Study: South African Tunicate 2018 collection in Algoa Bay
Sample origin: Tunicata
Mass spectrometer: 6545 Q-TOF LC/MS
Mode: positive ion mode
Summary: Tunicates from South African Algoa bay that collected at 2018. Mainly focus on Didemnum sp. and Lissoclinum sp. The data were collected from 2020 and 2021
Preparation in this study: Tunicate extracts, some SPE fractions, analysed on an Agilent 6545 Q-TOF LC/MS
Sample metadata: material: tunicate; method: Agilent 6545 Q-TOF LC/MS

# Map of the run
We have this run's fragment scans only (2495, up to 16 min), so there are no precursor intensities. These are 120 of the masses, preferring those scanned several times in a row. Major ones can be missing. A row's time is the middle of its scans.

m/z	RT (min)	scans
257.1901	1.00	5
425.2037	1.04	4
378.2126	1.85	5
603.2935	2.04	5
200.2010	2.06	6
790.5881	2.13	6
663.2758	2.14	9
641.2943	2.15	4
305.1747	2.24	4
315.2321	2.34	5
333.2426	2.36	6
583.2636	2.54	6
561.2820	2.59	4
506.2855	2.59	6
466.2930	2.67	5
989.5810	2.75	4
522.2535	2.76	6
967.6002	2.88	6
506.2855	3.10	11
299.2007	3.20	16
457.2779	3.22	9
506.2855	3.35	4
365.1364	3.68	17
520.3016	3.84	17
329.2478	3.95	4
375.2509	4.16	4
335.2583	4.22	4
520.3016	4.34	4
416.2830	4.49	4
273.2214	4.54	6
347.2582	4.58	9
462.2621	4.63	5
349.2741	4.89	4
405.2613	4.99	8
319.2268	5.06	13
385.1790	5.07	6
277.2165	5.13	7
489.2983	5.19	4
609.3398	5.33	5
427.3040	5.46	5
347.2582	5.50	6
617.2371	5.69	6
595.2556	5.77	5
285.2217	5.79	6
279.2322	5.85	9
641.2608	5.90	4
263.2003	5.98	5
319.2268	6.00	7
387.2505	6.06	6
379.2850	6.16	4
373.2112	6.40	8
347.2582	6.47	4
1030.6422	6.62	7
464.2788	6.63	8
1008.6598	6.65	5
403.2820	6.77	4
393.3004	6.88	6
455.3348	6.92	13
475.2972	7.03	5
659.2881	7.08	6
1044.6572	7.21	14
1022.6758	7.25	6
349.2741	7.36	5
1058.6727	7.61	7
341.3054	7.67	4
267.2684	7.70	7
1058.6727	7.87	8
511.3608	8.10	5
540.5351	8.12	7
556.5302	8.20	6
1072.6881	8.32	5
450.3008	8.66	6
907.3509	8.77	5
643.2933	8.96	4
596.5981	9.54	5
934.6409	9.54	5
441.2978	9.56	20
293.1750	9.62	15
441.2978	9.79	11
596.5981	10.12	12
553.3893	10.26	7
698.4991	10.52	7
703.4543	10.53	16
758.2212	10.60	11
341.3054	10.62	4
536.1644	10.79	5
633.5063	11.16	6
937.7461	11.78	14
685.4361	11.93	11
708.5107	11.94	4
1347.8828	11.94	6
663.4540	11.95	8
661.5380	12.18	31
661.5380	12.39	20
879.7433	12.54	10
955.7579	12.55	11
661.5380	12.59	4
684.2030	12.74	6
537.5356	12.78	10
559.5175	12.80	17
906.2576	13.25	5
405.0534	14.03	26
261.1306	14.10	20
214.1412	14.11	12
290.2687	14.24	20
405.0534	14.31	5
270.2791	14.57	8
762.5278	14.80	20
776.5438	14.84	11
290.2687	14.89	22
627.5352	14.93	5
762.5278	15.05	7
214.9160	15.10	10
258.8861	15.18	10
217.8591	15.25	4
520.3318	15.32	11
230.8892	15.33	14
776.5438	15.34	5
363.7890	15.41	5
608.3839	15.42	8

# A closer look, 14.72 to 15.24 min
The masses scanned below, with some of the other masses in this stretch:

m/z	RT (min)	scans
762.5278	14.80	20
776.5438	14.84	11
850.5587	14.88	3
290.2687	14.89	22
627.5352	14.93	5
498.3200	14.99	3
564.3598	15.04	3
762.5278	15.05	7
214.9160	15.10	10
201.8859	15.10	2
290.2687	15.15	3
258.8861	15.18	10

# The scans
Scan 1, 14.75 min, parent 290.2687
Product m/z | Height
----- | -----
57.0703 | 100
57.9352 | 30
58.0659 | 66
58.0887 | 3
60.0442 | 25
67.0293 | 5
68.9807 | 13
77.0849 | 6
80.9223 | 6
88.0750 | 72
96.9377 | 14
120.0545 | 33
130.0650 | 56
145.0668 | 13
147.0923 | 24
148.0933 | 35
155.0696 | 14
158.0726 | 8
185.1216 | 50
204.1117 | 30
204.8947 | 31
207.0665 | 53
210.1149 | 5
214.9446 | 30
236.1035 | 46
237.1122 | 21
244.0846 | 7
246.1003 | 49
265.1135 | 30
Best ion formula, uncertain: C16H36NO3+. Some main peaks are unassigned, so the spectrum may be mixed.

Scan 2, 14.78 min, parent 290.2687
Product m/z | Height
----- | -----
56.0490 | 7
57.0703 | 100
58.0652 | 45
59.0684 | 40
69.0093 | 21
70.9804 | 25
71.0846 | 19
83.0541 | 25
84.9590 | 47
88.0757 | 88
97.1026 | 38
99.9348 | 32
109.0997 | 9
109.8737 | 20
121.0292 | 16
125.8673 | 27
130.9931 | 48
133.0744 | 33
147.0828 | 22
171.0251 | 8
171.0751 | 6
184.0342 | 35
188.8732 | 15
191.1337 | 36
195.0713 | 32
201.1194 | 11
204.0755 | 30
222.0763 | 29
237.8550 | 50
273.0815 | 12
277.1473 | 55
Best ion formula, uncertain: C16H36NO3+. Some main peaks are unassigned, so the spectrum may be mixed.

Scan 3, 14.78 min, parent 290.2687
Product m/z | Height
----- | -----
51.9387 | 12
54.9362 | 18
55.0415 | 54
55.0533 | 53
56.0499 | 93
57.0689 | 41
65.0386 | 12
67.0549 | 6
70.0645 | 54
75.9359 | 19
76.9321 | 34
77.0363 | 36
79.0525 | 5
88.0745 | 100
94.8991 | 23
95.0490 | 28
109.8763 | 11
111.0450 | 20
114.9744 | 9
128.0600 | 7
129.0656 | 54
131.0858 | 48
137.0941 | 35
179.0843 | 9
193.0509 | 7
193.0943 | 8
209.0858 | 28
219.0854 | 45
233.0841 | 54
Composition C16H36NO3+; not identified further. This scan alone may not settle the call.

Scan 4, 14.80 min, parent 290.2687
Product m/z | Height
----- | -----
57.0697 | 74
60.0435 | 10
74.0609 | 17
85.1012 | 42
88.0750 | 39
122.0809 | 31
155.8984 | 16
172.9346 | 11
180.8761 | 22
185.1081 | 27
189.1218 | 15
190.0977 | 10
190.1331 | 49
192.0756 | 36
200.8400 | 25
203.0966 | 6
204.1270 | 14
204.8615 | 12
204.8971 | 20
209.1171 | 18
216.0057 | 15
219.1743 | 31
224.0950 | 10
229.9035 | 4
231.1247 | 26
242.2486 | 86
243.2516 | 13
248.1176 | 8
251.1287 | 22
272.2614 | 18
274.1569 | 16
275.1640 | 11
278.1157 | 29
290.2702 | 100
Likely formula C16H35NO3 ([M+H]+, ion C16H36NO3+). Some main peaks are unassigned, so the spectrum may be mixed.

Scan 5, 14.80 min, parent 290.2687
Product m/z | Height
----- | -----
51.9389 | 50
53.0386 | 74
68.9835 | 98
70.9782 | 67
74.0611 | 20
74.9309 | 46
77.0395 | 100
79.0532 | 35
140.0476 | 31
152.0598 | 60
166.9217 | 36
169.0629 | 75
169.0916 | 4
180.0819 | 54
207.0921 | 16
Composition C16H36NO3+; not identified further. This scan alone may not settle the call. Some main peaks are unassigned, so the spectrum may be mixed.

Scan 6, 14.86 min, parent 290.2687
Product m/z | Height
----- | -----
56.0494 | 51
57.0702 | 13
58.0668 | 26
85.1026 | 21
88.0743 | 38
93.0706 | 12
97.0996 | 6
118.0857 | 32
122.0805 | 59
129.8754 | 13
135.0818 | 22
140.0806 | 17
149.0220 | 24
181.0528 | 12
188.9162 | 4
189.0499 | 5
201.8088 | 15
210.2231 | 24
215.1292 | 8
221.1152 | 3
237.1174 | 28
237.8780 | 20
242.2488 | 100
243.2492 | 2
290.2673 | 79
Best ion formula, uncertain: C16H36NO3+. Estimated probability 0.85.
Chance of each structure:
  16-hydroxypalmitic acid, O=C(O)CCCCCCCCCCCCCCCO as [M+NH4]+: 24%
  hydroxyhexadecanoate, CCCCCCCCCCCCCCC(O)C(=O)O as [M+NH4]+: 11%
  CCCCOCCOCCOCCNC(CC)C(C)C as [M+H]+: 4%
  none of these: 61%
Peak assignments:
  56.0494 C3H6N+
  57.0702 C4H9+
  93.0706 C7H9+
  118.0857 C5H12NO2+ (C11H24O lost)
  122.0805 C4H12NO3+ (C12H24 lost)
  242.2488 C15H32NO+ (CH4O2 lost)
  290.2673 precursor

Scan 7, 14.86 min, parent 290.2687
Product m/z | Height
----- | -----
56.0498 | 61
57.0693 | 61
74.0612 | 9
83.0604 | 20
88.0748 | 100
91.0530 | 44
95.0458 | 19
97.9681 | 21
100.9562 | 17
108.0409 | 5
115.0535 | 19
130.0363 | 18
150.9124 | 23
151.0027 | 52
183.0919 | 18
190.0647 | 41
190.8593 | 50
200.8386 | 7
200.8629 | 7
Best ion formula, uncertain: C16H36NO3+.

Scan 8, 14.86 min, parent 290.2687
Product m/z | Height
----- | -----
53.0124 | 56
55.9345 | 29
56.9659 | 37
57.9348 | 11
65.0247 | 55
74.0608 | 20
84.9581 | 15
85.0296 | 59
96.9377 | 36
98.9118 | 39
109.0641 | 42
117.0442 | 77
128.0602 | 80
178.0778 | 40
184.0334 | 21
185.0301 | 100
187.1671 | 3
Composition C16H36NO3+; not identified further. This scan alone may not settle the call. Some main peaks are unassigned, so the spectrum may be mixed.

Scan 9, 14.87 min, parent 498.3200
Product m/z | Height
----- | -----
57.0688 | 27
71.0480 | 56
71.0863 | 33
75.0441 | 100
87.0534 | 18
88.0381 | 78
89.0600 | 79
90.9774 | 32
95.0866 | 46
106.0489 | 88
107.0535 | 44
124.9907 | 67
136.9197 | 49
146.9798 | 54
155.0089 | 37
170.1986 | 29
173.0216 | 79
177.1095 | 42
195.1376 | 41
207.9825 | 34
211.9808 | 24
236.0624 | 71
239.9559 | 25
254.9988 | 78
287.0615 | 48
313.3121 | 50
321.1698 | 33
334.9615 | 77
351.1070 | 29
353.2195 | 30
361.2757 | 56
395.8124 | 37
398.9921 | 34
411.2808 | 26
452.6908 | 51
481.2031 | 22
Best ion formula, uncertain: C23H49NO8P+.

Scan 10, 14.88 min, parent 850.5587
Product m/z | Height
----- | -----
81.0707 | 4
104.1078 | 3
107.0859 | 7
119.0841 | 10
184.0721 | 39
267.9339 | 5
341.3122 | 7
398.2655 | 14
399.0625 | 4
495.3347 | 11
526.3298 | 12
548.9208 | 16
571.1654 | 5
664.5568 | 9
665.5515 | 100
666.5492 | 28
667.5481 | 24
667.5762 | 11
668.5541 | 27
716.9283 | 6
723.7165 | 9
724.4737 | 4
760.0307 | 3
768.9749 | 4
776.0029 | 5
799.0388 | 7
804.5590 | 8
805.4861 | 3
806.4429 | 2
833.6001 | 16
Fragments are those of a phosphatidylserine. Mass fits PS 41:6, C47H80NO10P, as [M+H]+.
Peak assignments:
  81.0707 C6H9+
  107.0859 C8H11+
  398.2655 C18H41NO6P+
  495.3347 C31H45NO4+•
  526.3298 C28H49NO6P+
  665.5515 C44H73O4+ (C3H8NO6P lost)
  667.5481 C40H75O7+ (C7H6NO3P lost)

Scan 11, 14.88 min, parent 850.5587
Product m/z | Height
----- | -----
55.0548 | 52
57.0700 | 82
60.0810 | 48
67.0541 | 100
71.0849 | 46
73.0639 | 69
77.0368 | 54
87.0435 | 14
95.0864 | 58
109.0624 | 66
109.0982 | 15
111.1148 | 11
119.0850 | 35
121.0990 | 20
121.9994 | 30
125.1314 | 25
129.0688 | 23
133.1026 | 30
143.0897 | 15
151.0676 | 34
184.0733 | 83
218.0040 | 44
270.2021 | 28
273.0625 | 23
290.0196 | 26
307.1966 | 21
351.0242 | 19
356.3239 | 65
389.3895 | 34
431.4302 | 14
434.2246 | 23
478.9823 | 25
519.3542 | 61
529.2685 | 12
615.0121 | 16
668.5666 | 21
Probably PS 41:6, C47H80NO10P, as [M+H]+. This scan alone may not settle the call. Estimated probability 0.79.
Peak assignments:
  55.0548 C4H7+
  57.0700 C4H9+
  60.0810 C3H10N+
  67.0541 C5H7+
  71.0849 C5H11+
  73.0639 C4H9O+
  87.0435 C4H7O2+
  95.0864 C7H11+
  119.0850 C9H11+
  121.9994 C2H5NO3P+
  125.1314 C9H17+
  129.0688 C10H9+
  184.0733 C5H15NO4P+
  273.0625 C14H11NO5+•
  290.0196 C13H9NO5P+
  351.0242 C15H12O8P+

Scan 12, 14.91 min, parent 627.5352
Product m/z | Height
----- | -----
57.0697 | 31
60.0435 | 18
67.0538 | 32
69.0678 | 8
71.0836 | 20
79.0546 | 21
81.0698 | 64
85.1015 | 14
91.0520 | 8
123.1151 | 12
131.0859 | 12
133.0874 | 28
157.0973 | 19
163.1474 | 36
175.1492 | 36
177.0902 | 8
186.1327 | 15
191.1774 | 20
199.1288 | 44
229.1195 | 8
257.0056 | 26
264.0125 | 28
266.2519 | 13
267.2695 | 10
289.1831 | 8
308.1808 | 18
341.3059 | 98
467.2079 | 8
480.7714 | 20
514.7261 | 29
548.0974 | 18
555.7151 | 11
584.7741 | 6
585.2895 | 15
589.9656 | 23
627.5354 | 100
Best ion formula, uncertain: C41H71O4+.

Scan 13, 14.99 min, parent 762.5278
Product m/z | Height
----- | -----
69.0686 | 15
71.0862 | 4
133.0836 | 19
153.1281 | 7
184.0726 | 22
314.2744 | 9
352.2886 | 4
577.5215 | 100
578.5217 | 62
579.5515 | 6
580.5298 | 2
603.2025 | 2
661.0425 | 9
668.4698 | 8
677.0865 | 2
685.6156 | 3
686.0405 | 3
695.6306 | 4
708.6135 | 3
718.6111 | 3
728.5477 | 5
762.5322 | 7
Fragments are those of a phosphatidylserine. Mass fits PS 34:1, C40H76NO10P, as [M+H]+.
Peak assignments:
  71.0862 C5H11+
  153.1281 C10H17O+
  577.5215 C37H69O4+ (C3H8NO6P lost)
  762.5322 precursor

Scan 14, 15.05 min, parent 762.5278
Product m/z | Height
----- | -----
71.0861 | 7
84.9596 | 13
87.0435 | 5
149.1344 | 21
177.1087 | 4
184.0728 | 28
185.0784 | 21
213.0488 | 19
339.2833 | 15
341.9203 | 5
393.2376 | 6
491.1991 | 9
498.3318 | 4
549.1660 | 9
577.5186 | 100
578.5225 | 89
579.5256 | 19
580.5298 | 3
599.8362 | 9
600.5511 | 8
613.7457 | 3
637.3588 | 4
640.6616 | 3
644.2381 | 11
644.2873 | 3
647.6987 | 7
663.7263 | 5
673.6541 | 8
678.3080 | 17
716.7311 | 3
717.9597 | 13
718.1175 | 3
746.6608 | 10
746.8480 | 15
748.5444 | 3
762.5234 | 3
[M+H]+ of PS 34:1, C40H76NO10P (rule-based lipid annotation).
Peak assignments:
  71.0861 C5H11+
  87.0435 C4H7O2+
  393.2376 C19H38O6P+
  577.5186 C37H69O4+ (C3H8NO6P lost)
  762.5234 precursor

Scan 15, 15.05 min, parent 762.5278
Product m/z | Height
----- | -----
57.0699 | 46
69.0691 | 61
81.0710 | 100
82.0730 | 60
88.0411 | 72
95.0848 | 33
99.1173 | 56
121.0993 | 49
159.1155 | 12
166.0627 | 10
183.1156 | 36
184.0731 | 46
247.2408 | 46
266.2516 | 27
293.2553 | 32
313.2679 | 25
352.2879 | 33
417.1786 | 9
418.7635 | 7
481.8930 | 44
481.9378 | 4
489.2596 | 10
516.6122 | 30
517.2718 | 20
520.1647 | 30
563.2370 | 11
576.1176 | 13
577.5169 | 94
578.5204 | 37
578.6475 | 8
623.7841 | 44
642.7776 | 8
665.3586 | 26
PS 34:1, C40H76NO10P, [M+H]+; phosphatidylserine by its class-specific fragments. Sum composition; the individual chains are not resolved.
Peak assignments:
  57.0699 C4H9+
  69.0691 C5H9+
  95.0848 C7H11+
  99.1173 C7H15+
  247.2408 C18H31+
  489.2596 C24H42O8P+
  577.5169 C37H69O4+ (C3H8NO6P lost)

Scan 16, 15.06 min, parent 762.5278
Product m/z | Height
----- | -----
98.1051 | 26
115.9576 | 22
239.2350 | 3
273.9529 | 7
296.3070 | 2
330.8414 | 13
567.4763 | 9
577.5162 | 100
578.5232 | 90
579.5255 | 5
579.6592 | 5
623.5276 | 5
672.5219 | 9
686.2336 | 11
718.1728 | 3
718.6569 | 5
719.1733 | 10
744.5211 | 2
Fragments are those of a phosphatidylserine. Mass fits PS 34:1, C40H76NO10P, as [M+H]+.
Peak assignments:
  577.5162 C37H69O4+ (C3H8NO6P lost)
  623.5276 C38H71O6+ (C2H6NO4P lost)

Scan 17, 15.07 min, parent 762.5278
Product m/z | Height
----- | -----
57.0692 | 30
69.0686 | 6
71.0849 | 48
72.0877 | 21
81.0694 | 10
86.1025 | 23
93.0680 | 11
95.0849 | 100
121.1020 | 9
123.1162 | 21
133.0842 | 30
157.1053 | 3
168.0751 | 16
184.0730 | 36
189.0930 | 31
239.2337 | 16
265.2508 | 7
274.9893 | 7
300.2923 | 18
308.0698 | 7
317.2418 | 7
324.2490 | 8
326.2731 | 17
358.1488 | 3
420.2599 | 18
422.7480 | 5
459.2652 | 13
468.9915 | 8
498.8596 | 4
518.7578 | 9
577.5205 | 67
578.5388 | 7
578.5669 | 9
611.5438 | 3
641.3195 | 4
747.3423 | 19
Fragments are those of a phosphatidylserine. Mass fits PS 34:1, C40H76NO10P, as [M+H]+. Sum composition; the individual chains are not resolved.
Peak assignments:
  57.0692 C4H9+
  71.0849 C5H11+
  81.0694 C6H9+
  95.0849 C7H11+
  121.1020 C9H13+
  123.1162 C9H15+
  577.5205 C37H69O4+ (C3H8NO6P lost)

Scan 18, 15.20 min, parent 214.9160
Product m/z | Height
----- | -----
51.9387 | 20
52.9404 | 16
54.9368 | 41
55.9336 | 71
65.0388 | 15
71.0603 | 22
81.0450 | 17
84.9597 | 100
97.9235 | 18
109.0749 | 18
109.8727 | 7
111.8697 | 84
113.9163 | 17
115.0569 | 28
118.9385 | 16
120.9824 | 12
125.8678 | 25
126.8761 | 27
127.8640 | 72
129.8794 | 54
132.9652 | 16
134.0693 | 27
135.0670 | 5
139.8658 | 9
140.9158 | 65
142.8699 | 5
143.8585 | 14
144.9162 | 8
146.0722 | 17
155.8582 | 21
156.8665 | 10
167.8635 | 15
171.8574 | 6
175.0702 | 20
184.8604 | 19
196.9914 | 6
Likely inorganic or metal-containing ion. Estimated probability 0.65.

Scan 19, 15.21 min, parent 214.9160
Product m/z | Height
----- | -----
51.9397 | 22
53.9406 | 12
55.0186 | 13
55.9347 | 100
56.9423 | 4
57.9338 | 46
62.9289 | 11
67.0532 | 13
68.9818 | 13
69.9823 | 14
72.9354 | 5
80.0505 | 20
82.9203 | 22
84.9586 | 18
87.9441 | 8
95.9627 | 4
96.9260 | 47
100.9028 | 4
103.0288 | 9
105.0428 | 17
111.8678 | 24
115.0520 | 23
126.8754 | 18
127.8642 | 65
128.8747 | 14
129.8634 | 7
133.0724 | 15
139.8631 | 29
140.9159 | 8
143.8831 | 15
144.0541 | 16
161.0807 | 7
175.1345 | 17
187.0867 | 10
Likely inorganic or metal-containing ion. Estimated probability 0.65.

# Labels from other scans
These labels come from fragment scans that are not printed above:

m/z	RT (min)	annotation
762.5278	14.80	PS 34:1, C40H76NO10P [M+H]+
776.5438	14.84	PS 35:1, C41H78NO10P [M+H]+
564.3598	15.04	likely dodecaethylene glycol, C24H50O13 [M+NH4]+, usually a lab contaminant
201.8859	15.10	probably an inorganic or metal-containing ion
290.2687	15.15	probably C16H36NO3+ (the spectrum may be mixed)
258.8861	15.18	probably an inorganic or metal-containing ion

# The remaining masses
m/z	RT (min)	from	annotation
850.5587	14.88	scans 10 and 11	PS 41:6, C47H80NO10P [M+H]+
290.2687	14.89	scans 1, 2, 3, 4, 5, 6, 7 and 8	probably C16H35NO3 [M+H]+ (the spectrum may be mixed)
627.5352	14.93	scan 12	tentatively C41H71O4+
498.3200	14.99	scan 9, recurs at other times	tentatively C23H49NO8P+ (perhaps background, or a peak's tail)
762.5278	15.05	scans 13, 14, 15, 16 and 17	PS 34:1, C40H76NO10P [M+H]+
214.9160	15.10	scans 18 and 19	probably an inorganic or metal-containing ion